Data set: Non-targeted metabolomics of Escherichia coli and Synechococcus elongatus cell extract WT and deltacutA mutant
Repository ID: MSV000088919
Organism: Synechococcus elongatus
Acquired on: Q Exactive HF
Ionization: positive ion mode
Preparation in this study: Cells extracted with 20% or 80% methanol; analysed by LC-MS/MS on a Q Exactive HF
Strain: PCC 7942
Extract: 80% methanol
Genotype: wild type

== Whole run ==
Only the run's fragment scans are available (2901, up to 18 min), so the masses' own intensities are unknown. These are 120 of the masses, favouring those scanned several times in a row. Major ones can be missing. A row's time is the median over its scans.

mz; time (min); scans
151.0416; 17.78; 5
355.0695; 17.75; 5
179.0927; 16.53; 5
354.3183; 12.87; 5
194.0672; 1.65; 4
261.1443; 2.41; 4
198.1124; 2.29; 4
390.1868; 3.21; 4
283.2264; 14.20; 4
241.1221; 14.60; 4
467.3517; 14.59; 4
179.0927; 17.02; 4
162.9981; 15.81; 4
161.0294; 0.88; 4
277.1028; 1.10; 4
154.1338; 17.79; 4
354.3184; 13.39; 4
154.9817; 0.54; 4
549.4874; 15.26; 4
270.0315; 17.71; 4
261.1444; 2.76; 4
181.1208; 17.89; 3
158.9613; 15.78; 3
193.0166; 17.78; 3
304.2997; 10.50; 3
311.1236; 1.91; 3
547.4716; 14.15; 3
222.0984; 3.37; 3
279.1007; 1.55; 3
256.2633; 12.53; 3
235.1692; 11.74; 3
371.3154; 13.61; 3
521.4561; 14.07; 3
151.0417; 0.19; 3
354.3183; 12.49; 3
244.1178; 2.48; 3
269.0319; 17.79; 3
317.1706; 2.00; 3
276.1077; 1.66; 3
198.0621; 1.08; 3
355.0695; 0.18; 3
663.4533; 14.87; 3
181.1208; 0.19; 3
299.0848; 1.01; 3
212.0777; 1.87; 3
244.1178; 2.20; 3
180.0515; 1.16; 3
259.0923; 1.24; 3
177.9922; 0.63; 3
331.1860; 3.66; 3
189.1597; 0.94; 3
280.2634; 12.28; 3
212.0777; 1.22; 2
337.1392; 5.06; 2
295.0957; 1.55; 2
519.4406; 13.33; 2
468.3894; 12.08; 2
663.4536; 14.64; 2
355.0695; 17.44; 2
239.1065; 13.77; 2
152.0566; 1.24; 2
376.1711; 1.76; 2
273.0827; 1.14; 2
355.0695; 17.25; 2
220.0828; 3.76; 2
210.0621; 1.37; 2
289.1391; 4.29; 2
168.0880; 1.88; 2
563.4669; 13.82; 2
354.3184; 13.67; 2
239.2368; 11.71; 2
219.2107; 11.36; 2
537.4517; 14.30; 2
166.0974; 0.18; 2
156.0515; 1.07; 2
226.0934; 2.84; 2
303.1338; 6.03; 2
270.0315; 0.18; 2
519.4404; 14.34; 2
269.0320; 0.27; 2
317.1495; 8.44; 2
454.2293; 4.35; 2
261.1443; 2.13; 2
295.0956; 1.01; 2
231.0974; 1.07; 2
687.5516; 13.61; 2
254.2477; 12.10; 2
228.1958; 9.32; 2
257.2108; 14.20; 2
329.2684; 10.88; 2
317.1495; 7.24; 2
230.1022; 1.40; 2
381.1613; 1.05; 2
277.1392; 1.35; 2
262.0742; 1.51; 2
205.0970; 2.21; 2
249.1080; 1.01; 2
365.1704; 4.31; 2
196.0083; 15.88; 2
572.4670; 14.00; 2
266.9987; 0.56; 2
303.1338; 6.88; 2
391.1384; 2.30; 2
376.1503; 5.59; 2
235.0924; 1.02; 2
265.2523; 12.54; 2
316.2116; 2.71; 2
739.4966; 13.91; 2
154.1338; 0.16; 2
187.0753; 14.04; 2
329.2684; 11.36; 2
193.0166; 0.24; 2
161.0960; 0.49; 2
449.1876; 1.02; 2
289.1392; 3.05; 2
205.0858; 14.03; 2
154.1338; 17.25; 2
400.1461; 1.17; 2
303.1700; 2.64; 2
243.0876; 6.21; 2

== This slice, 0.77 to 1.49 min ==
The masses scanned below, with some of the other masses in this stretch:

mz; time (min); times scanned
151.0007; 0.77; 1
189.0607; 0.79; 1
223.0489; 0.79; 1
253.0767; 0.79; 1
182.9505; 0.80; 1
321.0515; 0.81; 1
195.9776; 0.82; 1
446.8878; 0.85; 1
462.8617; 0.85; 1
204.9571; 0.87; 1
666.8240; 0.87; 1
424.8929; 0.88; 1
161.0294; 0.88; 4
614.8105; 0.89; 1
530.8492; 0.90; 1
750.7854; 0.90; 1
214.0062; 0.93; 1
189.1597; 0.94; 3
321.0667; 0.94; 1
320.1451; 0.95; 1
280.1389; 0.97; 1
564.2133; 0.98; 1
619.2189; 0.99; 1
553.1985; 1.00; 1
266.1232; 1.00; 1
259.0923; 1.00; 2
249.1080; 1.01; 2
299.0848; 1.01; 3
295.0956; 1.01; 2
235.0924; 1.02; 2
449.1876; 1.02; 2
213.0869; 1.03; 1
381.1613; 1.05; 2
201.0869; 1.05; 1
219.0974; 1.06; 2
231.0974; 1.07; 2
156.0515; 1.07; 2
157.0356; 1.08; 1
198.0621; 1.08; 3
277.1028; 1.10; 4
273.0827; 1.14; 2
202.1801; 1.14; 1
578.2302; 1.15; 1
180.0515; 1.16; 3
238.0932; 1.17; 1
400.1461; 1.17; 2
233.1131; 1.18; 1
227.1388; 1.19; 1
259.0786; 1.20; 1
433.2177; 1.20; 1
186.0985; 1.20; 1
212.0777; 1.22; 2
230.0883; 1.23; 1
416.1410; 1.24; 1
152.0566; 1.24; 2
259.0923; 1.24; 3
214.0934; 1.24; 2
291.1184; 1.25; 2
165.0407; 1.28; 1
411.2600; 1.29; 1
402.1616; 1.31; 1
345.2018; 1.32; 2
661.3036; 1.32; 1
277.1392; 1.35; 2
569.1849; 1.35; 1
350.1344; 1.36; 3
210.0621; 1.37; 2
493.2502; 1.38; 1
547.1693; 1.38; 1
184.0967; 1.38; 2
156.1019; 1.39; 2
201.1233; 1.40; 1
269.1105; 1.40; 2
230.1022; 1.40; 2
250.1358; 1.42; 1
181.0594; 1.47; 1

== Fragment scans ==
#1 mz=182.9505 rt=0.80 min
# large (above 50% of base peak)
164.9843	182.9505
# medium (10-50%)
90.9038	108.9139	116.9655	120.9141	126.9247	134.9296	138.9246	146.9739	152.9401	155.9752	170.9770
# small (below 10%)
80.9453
Reads as inorganic or metal-containing ion.

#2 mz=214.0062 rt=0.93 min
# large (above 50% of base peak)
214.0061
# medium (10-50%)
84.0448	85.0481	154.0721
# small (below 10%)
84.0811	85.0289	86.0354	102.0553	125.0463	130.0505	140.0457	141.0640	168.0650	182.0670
No formula scored well. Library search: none.

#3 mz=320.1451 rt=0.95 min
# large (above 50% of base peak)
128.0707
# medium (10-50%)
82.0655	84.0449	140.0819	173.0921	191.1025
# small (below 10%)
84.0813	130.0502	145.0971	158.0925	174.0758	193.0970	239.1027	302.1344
[M+H]+ of C12H21N3O7; best candidate, uncertain: gamma-glutamyl-meso-diaminopimelic acid, NC(CCCC(NC(=O)CCC(N)C(=O)O)C(=O)O)C(=O)O. Class: Carboxylic acids and derivatives.
Fragment ions: 82.0655: C5H8N+; 84.0449: C4H6NO+; 84.0813: C5H10N+; 128.0707: C6H10NO2+; 130.0502: C5H8NO3+; 140.0819: C6H10N3O+; 173.0921: C7H13N2O3+; 174.0758: C7H12NO4+; 191.1025: C7H15N2O4+; 193.0970: C10H13N2O2+; 239.1027: C11H15N2O4+
Chance of each structure for C12H21N3O7 [M+H]+: gamma-glutamyl-meso-diaminopimelic acid, NC(CCCC(NC(=O)CCC(N)C(=O)O)C(=O)O)C(=O)O 0.66; NC(CCCC(N)C(=O)OC(=O)C(N)CCC(=O)O)C(=O)O 0.04; not listed 0.30

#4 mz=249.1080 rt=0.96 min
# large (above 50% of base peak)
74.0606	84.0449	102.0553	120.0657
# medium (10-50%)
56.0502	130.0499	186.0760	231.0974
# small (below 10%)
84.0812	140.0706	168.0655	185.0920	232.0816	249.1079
[M+H]+ of C9H16N2O6, probably gamma-glutamylthreonine, CC(O)C(NC(=O)CCC(N)C(=O)O)C(=O)O.
Fragment ions: 56.0502: C3H6N+; 74.0606: C3H8NO+; 84.0449: C4H6NO+; 102.0553: C4H8NO2+ (piece *CCC(N)C(=O)O); 120.0657: C4H10NO3+ (piece *NC(C(=O)O)C(C)O); 130.0499: C5H8NO3+ (piece *C(=O)CCC(N)C(=O)O); 140.0706: C7H10NO2+; 185.0920: C8H13N2O3+; 186.0760: C8H12NO4+; 231.0974: C9H15N2O5+; 232.0816: C9H14NO6+; 249.1079: precursor
Chance of each structure for C9H16N2O6 [M+H]+: gamma-glutamylthreonine, CC(O)C(NC(=O)CCC(N)C(=O)O)C(=O)O 0.77; not listed 0.23

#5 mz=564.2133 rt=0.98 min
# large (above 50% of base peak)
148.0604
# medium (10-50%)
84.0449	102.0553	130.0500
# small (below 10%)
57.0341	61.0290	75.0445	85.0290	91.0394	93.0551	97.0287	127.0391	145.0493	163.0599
Low-mass fragments fit 148.0604 C5H10NO4+, 130.0500 C5H8NO3+, 102.0553 C4H8NO2+, 93.0551 C3H9O3+, 91.0394 C3H7O3+, 84.0449 C4H6NO+. No formula scored well. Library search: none.

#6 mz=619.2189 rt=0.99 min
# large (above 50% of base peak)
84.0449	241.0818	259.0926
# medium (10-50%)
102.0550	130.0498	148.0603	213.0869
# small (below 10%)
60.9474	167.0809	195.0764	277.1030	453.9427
Low-mass fragments fit 130.0498 C5H8NO3+, 102.0550 C4H8NO2+, 84.0449 C4H6NO+. No formula scored well. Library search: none.

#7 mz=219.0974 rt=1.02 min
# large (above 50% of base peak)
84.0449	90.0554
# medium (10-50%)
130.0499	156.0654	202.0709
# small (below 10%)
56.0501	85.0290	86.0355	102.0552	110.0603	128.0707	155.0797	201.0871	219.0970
[M+H]+ of C8H14N2O5, probably gamma-glutamyl-beta-alanine, NC(CCC(=O)NCCC(=O)O)C(=O)O. Class: Carboxylic acids and derivatives.
Fragment ions: 84.0449: C4H6NO+; 90.0554: C3H8NO2+; 102.0552: C4H8NO2+ (piece *CCC(N)C(=O)O); 128.0707: C6H10NO2+; 130.0499: C5H8NO3+; 156.0654: C7H10NO3+; 201.0871: C8H13N2O4+; 202.0709: C8H12NO5+; 219.0970: precursor
Chance of each structure for C8H14N2O5 [M+H]+: gamma-glutamyl-beta-alanine, NC(CCC(=O)NCCC(=O)O)C(=O)O 0.76; CC(NC(=O)CCC(N)C(=O)O)C(=O)O 0.04; not listed 0.20

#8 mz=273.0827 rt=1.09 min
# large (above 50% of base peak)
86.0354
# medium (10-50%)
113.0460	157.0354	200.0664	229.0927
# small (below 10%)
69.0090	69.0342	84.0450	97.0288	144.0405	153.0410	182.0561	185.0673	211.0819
Likely formula C9H12N4O6 ([M+H]+, ion C9H13N4O6+).
Fragment ions: 69.0342: C4H5O+; 157.0354: C4H5N4O3+; 200.0664: C7H10N3O4+; 229.0927: C8H13N4O4+

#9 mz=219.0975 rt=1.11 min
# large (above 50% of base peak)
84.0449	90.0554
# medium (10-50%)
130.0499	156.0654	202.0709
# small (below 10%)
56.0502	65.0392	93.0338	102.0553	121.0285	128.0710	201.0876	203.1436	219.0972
[M+H]+, C8H14N2O5, CC(NC(=O)CCC(N)C(=O)O)C(=O)O, Gamma-Glutamylalanine [level 2]. Class: Carboxylic acids and derivatives.
Fragment ions: 56.0502: C3H6N+; 84.0449: C4H6NO+; 90.0554: C3H8NO2+; 102.0553: C4H8NO2+ (piece *CCC(N)C(=O)O); 128.0710: C6H10NO2+; 130.0499: C5H8NO3+; 156.0654: C7H10NO3+; 201.0876: C8H13N2O4+; 202.0709: C8H12NO5+; 219.0972: precursor

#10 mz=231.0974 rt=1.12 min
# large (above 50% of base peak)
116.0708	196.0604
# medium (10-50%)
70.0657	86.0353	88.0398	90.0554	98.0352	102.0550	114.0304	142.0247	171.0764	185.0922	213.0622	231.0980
Appears at about the same time as scan 4, and the two masses fit one molecule, C9H16N2O6, as [M+H]+ there and [M+H-H2O]+ here. The ion is then C9H15N2O5+.
Fragment ions: 70.0657: C4H8N+; 88.0398: C3H6NO2+; 90.0554: C3H8NO2+; 102.0550: C4H8NO2+; 116.0708: C5H10NO2+; 171.0764: C7H11N2O3+; 185.0922: C8H13N2O3+; 196.0604: C9H10NO4+; 231.0980: precursor

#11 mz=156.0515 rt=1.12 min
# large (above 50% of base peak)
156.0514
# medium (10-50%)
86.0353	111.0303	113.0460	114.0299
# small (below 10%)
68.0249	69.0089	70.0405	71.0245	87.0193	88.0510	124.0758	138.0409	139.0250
Likely formula C4H5N5O2 ([M+H]+, ion C4H6N5O2+).
Fragment ions: 69.0089: C2HN2O+; 71.0245: C2H3N2O+; 87.0193: C2H3N2O2+; 114.0299: C3H4N3O2+; 139.0250: C4H3N4O2+; 156.0514: precursor
Chance of each structure for C4H5N5O2 [M+H]+: 2,4-diamino-5-nitroso-1H-pyrimidin-6-one, Nc1nc(N)c(N=O)c(=O)[nH]1 0.45; Nc1nc(O)nc(NC=O)n1 (in silico) 0.08; 4-amino-6-oxo-1H-1,3,5-triazine-2-carboxamide, NC(=O)c1nc(N)nc(=O)[nH]1 0.04; 1-(2,5-dioxoimidazolidin-4-ylidene)guanidine, N=C(N)N=C1NC(=O)NC1=O 0.03; not listed 0.40

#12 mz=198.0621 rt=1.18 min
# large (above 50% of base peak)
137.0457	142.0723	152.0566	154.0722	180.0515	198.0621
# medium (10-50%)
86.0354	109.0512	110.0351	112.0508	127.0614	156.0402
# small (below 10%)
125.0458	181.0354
Likely formula C6H7N5O3 ([M+H]+, ion C6H8N5O3+).
Fragment ions: 109.0512: C4H5N4+; 110.0351: C4H4N3O+; 112.0508: C4H6N3O+; 125.0458: C4H5N4O+; 127.0614: C4H7N4O+; 137.0457: C5H5N4O+; 152.0566: C5H6N5O+; 154.0722: C5H8N5O+; 156.0402: C5H6N3O3+; 180.0515: C6H6N5O2+; 181.0354: C6H5N4O3+; 198.0621: precursor
Chance of each structure for C6H7N5O3 [M+H]+: CN1C(=O)NC2=NNC=NC2(O)C1=O 0.10; Nc1nc(=O)c2c([nH]1)NC(O)C(=O)N2 (in silico) 0.07; NC1=NC2=NCC(=O)NC2(O)C(=O)N1 (in silico) 0.05; not listed 0.78

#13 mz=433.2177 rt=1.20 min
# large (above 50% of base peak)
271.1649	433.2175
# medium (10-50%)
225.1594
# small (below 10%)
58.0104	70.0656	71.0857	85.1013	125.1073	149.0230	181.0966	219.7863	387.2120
Likely formula C19H32N2O9 ([M+H]+, ion C19H33N2O9+).
Fragment ions: 70.0656: C4H8N+; 125.1073: C7H13N2+; 225.1594: C12H21N2O2+; 271.1649: C13H23N2O4+; 433.2175: precursor

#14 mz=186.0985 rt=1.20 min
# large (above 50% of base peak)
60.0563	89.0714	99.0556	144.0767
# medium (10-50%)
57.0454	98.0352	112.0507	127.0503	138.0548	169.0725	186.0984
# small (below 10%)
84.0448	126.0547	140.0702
Likely formula C6H11N5O2 ([M+H]+, ion C6H12N5O2+).
Fragment ions: 57.0454: C2H5N2+; 84.0448: C4H6NO+; 89.0714: C3H9N2O+; 98.0352: C3H4N3O+; 99.0556: C4H7N2O+; 112.0507: C4H6N3O+; 127.0503: C5H7N2O2+; 144.0767: C5H10N3O2+; 169.0725: C6H9N4O2+; 186.0984: precursor

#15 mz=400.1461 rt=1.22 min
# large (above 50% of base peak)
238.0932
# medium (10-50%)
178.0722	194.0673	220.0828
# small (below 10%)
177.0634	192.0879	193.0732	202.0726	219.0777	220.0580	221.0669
Likely formula C15H21N5O8 ([M+H]+, ion C15H22N5O8+).
Fragment ions: 194.0673: C7H8N5O2+; 220.0828: C9H10N5O2+; 238.0932: C9H12N5O3+
Chance of each structure for C15H21N5O8 [M+H]+: biopterin-a-glucoside, CC(OC1OC(CO)C(O)C(O)C1O)C(O)c1cnc2nc(N)[nH]c(=O)c2n1 0.13; not listed 0.87

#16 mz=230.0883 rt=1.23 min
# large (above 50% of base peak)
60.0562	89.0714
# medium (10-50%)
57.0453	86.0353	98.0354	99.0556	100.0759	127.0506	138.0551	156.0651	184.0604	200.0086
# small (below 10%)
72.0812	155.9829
Best ion formula, uncertain: C7H12N5O4+. This ion alone may not settle the call.
Fragment ions: 57.0453: C2H5N2+; 72.0812: C4H10N+; 89.0714: C3H9N2O+; 98.0354: C3H4N3O+; 99.0556: C4H7N2O+; 100.0759: C5H10NO+; 127.0506: C5H7N2O2+; 184.0604: C6H8N4O3+•

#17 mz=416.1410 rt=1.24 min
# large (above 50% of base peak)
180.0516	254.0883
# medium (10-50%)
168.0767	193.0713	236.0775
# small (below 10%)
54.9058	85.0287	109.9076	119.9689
Best ion formula, uncertain: C15H22N5O9+.
Fragment ions: 85.0287: C4H5O2+; 168.0767: C7H10N3O2+; 180.0516: C6H6N5O2+; 254.0883: C9H12N5O4+
Chance of each structure for C15H21N5O9 [M+H]+: Nc1nc2ncc(C(O)C(O)COC3OC(CO)C(O)C(O)C3O)nc2c(=O)[nH]1 0.16; not listed 0.84

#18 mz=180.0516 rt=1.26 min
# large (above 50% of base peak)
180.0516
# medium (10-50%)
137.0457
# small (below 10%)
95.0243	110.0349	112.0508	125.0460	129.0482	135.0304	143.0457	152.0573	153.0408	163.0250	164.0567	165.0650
Comes out with scan 12, and the two masses fit one molecule, C6H7N5O3, as [M+H]+ there and [M+H-H2O]+ here. That would make the ion C6H6N5O2+.
Fragment ions: 95.0243: C4H3N2O+; 110.0349: C4H4N3O+; 112.0508: C4H6N3O+; 125.0460: C4H5N4O+; 135.0304: C5H3N4O+; 137.0457: C5H5N4O+; 152.0573: C5H6N5O+; 153.0408: C5H5N4O2+; 180.0516: precursor

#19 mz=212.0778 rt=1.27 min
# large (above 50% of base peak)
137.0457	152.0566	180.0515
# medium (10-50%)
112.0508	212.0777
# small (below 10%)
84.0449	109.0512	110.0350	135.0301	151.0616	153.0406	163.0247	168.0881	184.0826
Composition C7H10N5O3+; not identified further.
Fragment ions: 109.0512: C4H5N4+; 110.0350: C4H4N3O+; 112.0508: C4H6N3O+; 135.0301: C5H3N4O+; 137.0457: C5H5N4O+; 151.0616: C6H7N4O+; 152.0566: C5H6N5O+; 153.0406: C5H5N4O2+; 168.0881: C6H10N5O+; 180.0515: C6H6N5O2+; 184.0826: C6H10N5O2+; 212.0777: precursor

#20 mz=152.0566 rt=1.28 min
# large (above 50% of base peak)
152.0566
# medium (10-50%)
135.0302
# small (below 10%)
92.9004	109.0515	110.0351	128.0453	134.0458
[M+H]+, C5H5N5O, N=c1nc(O)c2nc[nH]c2[nH]1, guanine [level 2].
Fragment ions: 109.0515: C4H5N4+; 110.0351: C4H4N3O+; 134.0458: C5H4N5+; 135.0302: C5H3N4O+; 152.0566: precursor

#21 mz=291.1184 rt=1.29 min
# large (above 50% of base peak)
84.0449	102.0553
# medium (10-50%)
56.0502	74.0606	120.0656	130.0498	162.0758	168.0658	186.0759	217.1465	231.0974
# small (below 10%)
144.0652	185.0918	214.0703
Likely formula C11H18N2O7 ([M+H]+, ion C11H19N2O7+). Class: Carboxylic acids and derivatives.
Fragment ions: 56.0502: C3H6N+; 74.0606: C3H8NO+; 84.0449: C4H6NO+; 102.0553: C4H8NO2+; 120.0656: C4H10NO3+; 130.0498: C5H8NO3+; 144.0652: C6H10NO3+; 162.0758: C6H12NO4+; 168.0658: C8H10NO3+; 185.0918: C8H13N2O3+; 186.0759: C8H12NO4+; 231.0974: C9H15N2O5+
Chance of each structure for C11H18N2O7 [M+H]+: CC(=O)OCCC(NC(=O)CCC(N)C(=O)O)C(=O)O (in silico) 0.12; not listed 0.88

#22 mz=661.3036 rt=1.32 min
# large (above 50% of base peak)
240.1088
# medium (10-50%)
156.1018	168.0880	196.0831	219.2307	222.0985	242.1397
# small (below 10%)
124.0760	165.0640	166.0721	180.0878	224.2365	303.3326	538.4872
Low-mass fragments fit 168.0880 C6H10N5O+, 166.0721 C6H8N5O+, 156.1018 C8H14NO2+, 124.0760 C7H10NO+. No formula scored well. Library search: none.

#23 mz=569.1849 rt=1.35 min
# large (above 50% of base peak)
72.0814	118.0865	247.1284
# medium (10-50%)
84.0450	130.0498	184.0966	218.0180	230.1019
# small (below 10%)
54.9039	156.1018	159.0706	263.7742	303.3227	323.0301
Low-mass fragments fit 156.1018 C8H14NO2+, 130.0498 C5H8NO3+, 118.0865 C5H12NO2+, 84.0450 C4H6NO+, 72.0814 C4H10N+. No formula scored well. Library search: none.

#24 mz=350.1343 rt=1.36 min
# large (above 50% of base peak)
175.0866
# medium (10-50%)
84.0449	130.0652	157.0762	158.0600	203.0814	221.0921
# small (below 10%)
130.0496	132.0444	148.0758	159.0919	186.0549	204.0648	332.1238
Likely formula C16H19N3O6 ([M+H]+, ion C16H20N3O6+). Class: Carboxylic acids and derivatives.
Fragment ions: 84.0449: C4H6NO+; 130.0496: C5H8NO3+; 130.0652: C9H8N+; 132.0444: C8H6NO+; 148.0758: C9H10NO+; 157.0762: C10H9N2+; 158.0600: C10H8NO+; 159.0919: C10H11N2+; 175.0866: C10H11N2O+; 186.0549: C11H8NO2+; 203.0814: C11H11N2O2+; 221.0921: C11H13N2O3+; 332.1238: C16H18N3O5+
Chance of each structure for C16H19N3O6 [M+H]+: NC(CCC(=O)NC(CC1C(=O)Nc2ccccc21)C(=O)O)C(=O)O (in silico) 0.14; not listed 0.86

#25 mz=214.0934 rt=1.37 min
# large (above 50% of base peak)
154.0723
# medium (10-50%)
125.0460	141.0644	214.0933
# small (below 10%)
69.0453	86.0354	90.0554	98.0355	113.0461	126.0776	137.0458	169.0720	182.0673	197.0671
Likely formula C7H11N5O3 ([M+H]+, ion C7H12N5O3+). Class: Carboxylic acids and derivatives.
Fragment ions: 90.0554: C3H8NO2+; 125.0460: C4H5N4O+; 137.0458: C5H5N4O+; 154.0723: C5H8N5O+; 182.0673: C6H8N5O2+; 214.0933: precursor
Chance of each structure for C7H11N5O3 [M+H]+: COC(=O)CNc1nc(N)[nH]c(=O)c1N (in silico) 0.18; not listed 0.82

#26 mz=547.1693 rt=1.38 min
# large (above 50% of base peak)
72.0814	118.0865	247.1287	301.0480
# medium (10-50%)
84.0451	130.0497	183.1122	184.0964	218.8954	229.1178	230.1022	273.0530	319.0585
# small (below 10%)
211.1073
Low-mass fragments fit 130.0497 C5H8NO3+, 118.0865 C5H12NO2+. No formula scored well. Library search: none.

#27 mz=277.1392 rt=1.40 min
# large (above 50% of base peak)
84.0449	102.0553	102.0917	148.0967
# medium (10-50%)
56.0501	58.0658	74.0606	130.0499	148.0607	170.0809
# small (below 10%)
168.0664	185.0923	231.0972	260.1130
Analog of gamma-Glutamylleucine (CC(C)CC(N=C(O)CCC(N)C(=O)O)C(=O)O); mass difference +15.9949, +O. (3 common, 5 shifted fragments) So [M+H]+ of C11H20N2O6. The link is tentative.
Fragment ions: 56.0501: C3H6N+; 84.0449: C4H6NO+; 102.0553: C4H8NO2+; 102.0917: C5H12NO+; 130.0499: C5H8NO3+; 148.0967: C6H14NO3+; 260.1130: C11H18NO6+

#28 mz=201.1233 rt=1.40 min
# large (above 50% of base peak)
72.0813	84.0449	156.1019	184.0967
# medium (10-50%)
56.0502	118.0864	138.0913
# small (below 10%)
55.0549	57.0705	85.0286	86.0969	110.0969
[M+H]+ of C9H16N2O3; best candidate, uncertain: 2-(4-aminobut-2-enoylamino)-3-methylbutanoic acid, CC(C)C(NC(=O)C=CCN)C(=O)O. Class: Carboxylic acids and derivatives.
Fragment ions: 56.0502: C3H6N+; 72.0813: C4H10N+; 84.0449: C4H6NO+; 110.0969: C7H12N+; 118.0864: C5H12NO2+; 138.0913: C8H12NO+; 156.1019: C8H14NO2+; 184.0967: C9H14NO3+
Chance of each structure for C9H16N2O3 [M+H]+: 2-(4-aminobut-2-enoylamino)-3-methylbutanoic acid, CC(C)C(NC(=O)C=CCN)C(=O)O 0.55; CC=C(N)C(=O)NC(C(=O)O)C(C)C (in silico) 0.06; not listed 0.39

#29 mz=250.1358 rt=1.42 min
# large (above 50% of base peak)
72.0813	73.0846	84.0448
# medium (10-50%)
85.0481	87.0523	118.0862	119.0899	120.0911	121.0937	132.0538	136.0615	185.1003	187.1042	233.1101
Neutral losses: NH3 to 233.1101, C5H7NO3 to 121.0937. Low-mass fragments fit 72.0813 C4H10N+. No formula scored well. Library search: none.

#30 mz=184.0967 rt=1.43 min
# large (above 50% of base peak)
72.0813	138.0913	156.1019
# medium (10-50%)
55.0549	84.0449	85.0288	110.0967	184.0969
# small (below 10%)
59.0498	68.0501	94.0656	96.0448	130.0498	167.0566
Elutes with scan 28, and together they fit one molecule, C9H16N2O3, as [M+H]+ there and [M+H-NH3]+ here. That would make the ion C9H14NO3+.
Fragment ions: 55.0549: C4H7+; 68.0501: C4H6N+; 72.0813: C4H10N+; 84.0449: C4H6NO+; 85.0288: C4H5O2+; 94.0656: C6H8N+; 110.0967: C7H12N+; 130.0498: C5H8NO3+; 138.0913: C8H12NO+; 156.1019: C8H14NO2+; 184.0969: precursor

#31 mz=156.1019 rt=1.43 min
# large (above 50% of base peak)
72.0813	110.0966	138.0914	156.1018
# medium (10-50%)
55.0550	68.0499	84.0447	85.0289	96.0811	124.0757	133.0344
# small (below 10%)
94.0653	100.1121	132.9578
Composition C8H14NO2+; not identified further.
Fragment ions: 55.0550: C4H7+; 68.0499: C4H6N+; 72.0813: C4H10N+; 84.0447: C4H6NO+; 85.0289: C4H5O2+; 94.0653: C6H8N+; 96.0811: C6H10N+; 100.1121: C6H14N+; 110.0966: C7H12N+; 124.0757: C7H10NO+; 138.0914: C8H12NO+; 156.1018: precursor

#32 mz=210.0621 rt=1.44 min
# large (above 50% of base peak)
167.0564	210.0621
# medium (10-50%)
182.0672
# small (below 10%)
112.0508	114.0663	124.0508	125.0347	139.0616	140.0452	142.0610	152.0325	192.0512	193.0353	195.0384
Likely formula C7H7N5O3 ([M+H]+, ion C7H8N5O3+). Class: Pteridines and derivatives.
Fragment ions: 114.0663: C4H8N3O+; 139.0616: C5H7N4O+; 142.0610: C5H8N3O2+; 167.0564: C6H7N4O2+; 182.0672: C6H8N5O2+; 193.0353: C7H5N4O3+; 210.0621: precursor

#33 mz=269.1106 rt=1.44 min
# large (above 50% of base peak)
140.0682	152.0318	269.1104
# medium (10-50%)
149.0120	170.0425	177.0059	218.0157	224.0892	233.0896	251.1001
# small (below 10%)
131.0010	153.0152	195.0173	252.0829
Likely formula C10H18N2O5 ([M+Na]+, ion C10H18N2NaO5+). Class: Carboxylic acids and derivatives.
Fragment ions: 140.0682: C5H11NNaO2+; 152.0318: C5H7NNaO3+; 170.0425: C5H9NNaO4+; 224.0892: C9H15NNaO4+; 251.1001: C10H16N2NaO4+; 269.1104: precursor
Chance of each structure for C10H18N2O5 [M+Na]+: gamma-glutamylvaline, CC(C)C(NC(=O)CCC(N)C(=O)O)C(=O)O 0.09; CC(C)C(N)C(=O)OC(=O)CCC(N)C(=O)O 0.07; not listed 0.84

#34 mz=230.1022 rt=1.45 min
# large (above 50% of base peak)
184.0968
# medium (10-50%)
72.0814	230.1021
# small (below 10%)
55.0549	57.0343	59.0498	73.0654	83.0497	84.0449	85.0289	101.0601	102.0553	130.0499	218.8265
Likely formula C10H15NO5 ([M+H]+, ion C10H16NO5+). Class: Carboxylic acids and derivatives.
Fragment ions: 55.0549: C4H7+; 72.0814: C4H10N+; 130.0499: C5H8NO3+; 184.0968: C9H14NO3+; 230.1021: precursor
Chance of each structure for C10H15NO5 [M+H]+: CC(C)C(C(=O)O)N1C(=O)CCC1C(=O)O (in silico) 0.16; CC(C)C(C(=O)O)N1CC(C(=O)O)CC1=O 0.05; not listed 0.79

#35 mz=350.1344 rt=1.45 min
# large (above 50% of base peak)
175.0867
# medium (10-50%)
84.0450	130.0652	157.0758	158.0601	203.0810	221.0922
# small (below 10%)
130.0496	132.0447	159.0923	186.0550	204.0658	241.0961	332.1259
Likely formula C16H19N3O6 ([M+H]+, ion C16H20N3O6+). Class: Carboxylic acids and derivatives.
Fragment ions: 84.0450: C4H6NO+; 130.0496: C5H8NO3+; 130.0652: C9H8N+; 132.0447: C8H6NO+; 157.0758: C10H9N2+; 158.0601: C10H8NO+; 159.0923: C10H11N2+; 175.0867: C10H11N2O+; 186.0550: C11H8NO2+; 203.0810: C11H11N2O2+; 204.0658: C11H10NO3+; 221.0922: C11H13N2O3+
Chance of each structure for C16H19N3O6 [M+H]+: NC(CCC(=O)NC(CC1C(=O)Nc2ccccc21)C(=O)O)C(=O)O (in silico) 0.14; not listed 0.86

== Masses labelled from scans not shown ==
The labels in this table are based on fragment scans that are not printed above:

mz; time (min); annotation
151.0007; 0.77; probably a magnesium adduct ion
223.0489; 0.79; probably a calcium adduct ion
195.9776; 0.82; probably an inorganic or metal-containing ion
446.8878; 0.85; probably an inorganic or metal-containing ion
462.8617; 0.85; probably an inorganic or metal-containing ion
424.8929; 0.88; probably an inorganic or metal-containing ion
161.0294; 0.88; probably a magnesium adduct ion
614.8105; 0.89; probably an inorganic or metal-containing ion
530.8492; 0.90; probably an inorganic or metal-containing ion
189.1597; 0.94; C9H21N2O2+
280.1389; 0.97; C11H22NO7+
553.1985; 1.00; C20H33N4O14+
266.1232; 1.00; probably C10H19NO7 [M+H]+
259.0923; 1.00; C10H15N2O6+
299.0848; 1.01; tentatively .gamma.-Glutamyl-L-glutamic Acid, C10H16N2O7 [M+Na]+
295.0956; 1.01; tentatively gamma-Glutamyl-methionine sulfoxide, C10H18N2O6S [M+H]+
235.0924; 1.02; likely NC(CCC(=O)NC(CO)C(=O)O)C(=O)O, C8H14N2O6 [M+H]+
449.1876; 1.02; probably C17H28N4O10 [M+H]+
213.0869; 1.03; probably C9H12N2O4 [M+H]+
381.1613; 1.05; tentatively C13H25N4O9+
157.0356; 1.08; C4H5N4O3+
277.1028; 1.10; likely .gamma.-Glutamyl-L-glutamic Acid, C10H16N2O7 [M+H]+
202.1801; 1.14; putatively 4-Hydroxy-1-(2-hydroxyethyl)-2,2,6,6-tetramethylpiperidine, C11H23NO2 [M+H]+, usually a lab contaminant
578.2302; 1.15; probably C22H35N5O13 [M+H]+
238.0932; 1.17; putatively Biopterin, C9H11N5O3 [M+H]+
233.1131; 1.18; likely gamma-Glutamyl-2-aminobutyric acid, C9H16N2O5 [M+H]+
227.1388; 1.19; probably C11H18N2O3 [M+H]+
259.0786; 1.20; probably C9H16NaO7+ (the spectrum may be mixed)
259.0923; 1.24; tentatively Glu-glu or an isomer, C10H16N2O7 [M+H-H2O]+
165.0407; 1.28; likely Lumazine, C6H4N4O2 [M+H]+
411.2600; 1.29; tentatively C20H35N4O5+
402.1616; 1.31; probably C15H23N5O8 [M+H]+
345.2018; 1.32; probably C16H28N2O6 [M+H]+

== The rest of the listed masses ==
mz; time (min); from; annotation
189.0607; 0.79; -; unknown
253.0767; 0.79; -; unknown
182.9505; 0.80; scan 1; probably an inorganic or metal-containing ion
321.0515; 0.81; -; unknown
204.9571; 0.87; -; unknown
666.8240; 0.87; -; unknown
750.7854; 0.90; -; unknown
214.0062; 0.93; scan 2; unknown
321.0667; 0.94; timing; probably [M+2Na-H]+ of the molecule that gives 299.0848 (tentatively .gamma.-Glutamyl-L-glutamic Acid)
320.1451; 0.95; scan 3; tentatively gamma-glutamyl-meso-diaminopimelic acid, C12H21N3O7 [M+H]+
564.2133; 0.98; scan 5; unknown
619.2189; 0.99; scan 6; unknown
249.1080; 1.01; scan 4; likely gamma-glutamylthreonine, C9H16N2O6 [M+H]+
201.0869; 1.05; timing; probably [M+H-H2O]+ of the molecule that gives 219.0974 (likely gamma-glutamyl-beta-alanine)
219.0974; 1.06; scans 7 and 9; likely gamma-glutamyl-beta-alanine, C8H14N2O5 [M+H]+
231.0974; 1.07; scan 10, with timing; probably [M+H-H2O]+ of the molecule that gives 249.1080 (likely gamma-glutamylthreonine)
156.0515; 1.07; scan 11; probably C4H5N5O2 [M+H]+
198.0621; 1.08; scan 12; probably C6H7N5O3 [M+H]+
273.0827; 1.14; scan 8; probably C9H12N4O6 [M+H]+
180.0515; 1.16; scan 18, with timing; probably [M+H-H2O]+ of the molecule that gives 198.0621 (C6H7N5O3)
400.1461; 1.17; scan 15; probably C15H21N5O8 [M+H]+
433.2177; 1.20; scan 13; probably C19H32N2O9 [M+H]+
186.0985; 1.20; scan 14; probably C6H11N5O2 [M+H]+
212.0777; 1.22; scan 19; C7H10N5O3+
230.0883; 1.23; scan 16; tentatively C7H12N5O4+
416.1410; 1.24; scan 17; tentatively C15H22N5O9+
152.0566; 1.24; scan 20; putatively guanine, C5H5N5O [M+H]+
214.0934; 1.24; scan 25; probably C7H11N5O3 [M+H]+
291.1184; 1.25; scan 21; probably C11H18N2O7 [M+H]+
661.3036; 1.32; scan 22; unknown
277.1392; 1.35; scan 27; probably C11H20N2O6 [M+H]+
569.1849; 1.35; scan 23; unknown
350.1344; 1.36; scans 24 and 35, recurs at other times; probably C16H19N3O6 [M+H]+ (perhaps background, or a peak's tail)
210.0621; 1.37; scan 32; probably C7H7N5O3 [M+H]+
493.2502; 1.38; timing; probably [2M+H]+ of the molecule that gives 269.1105 (C10H18N2O5)
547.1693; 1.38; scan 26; unknown
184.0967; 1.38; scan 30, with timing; probably [M+H-NH3]+ of the molecule that gives 201.1233 (C9H16N2O3)
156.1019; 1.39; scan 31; C8H14NO2+
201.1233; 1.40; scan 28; tentatively 2-(4-aminobut-2-enoylamino)-3-methylbutanoic acid, C9H16N2O3 [M+H]+
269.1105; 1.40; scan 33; probably C10H18N2O5 [M+Na]+
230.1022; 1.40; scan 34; probably C10H15NO5 [M+H]+
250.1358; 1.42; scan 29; unknown
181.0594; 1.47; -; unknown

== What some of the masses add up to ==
- At 1.01 min, 2 masses probably come from one molecule, likely gamma-glutamylthreonine (C9H16N2O6): 249.1080 [M+H]+ and 231.0974 [M+H-H2O]+.
- At 1.01 min, 2 masses probably come from one molecule, tentatively .gamma.-Glutamyl-L-glutamic Acid (C10H16N2O7): 299.0848 [M+Na]+ and 321.0667 [M+2Na-H]+.
- At 1.06 min, 2 masses probably come from one molecule, likely gamma-glutamyl-beta-alanine (C8H14N2O5): 219.0974 [M+H]+ and 201.0869 [M+H-H2O]+.
- At 1.08 min, 2 masses probably come from one molecule, C6H7N5O3: 198.0621 [M+H]+ and 180.0515 [M+H-H2O]+.
- At 1.40 min, 2 masses probably come from one molecule, tentatively 2-(4-aminobut-2-enoylamino)-3-methylbutanoic acid (C9H16N2O3): 201.1233 [M+H]+ and 184.0967 [M+H-NH3]+.
- At 1.40 min, 2 masses probably come from one molecule, C10H18N2O5: 269.1105 [M+Na]+ and 493.2502 [2M+H]+.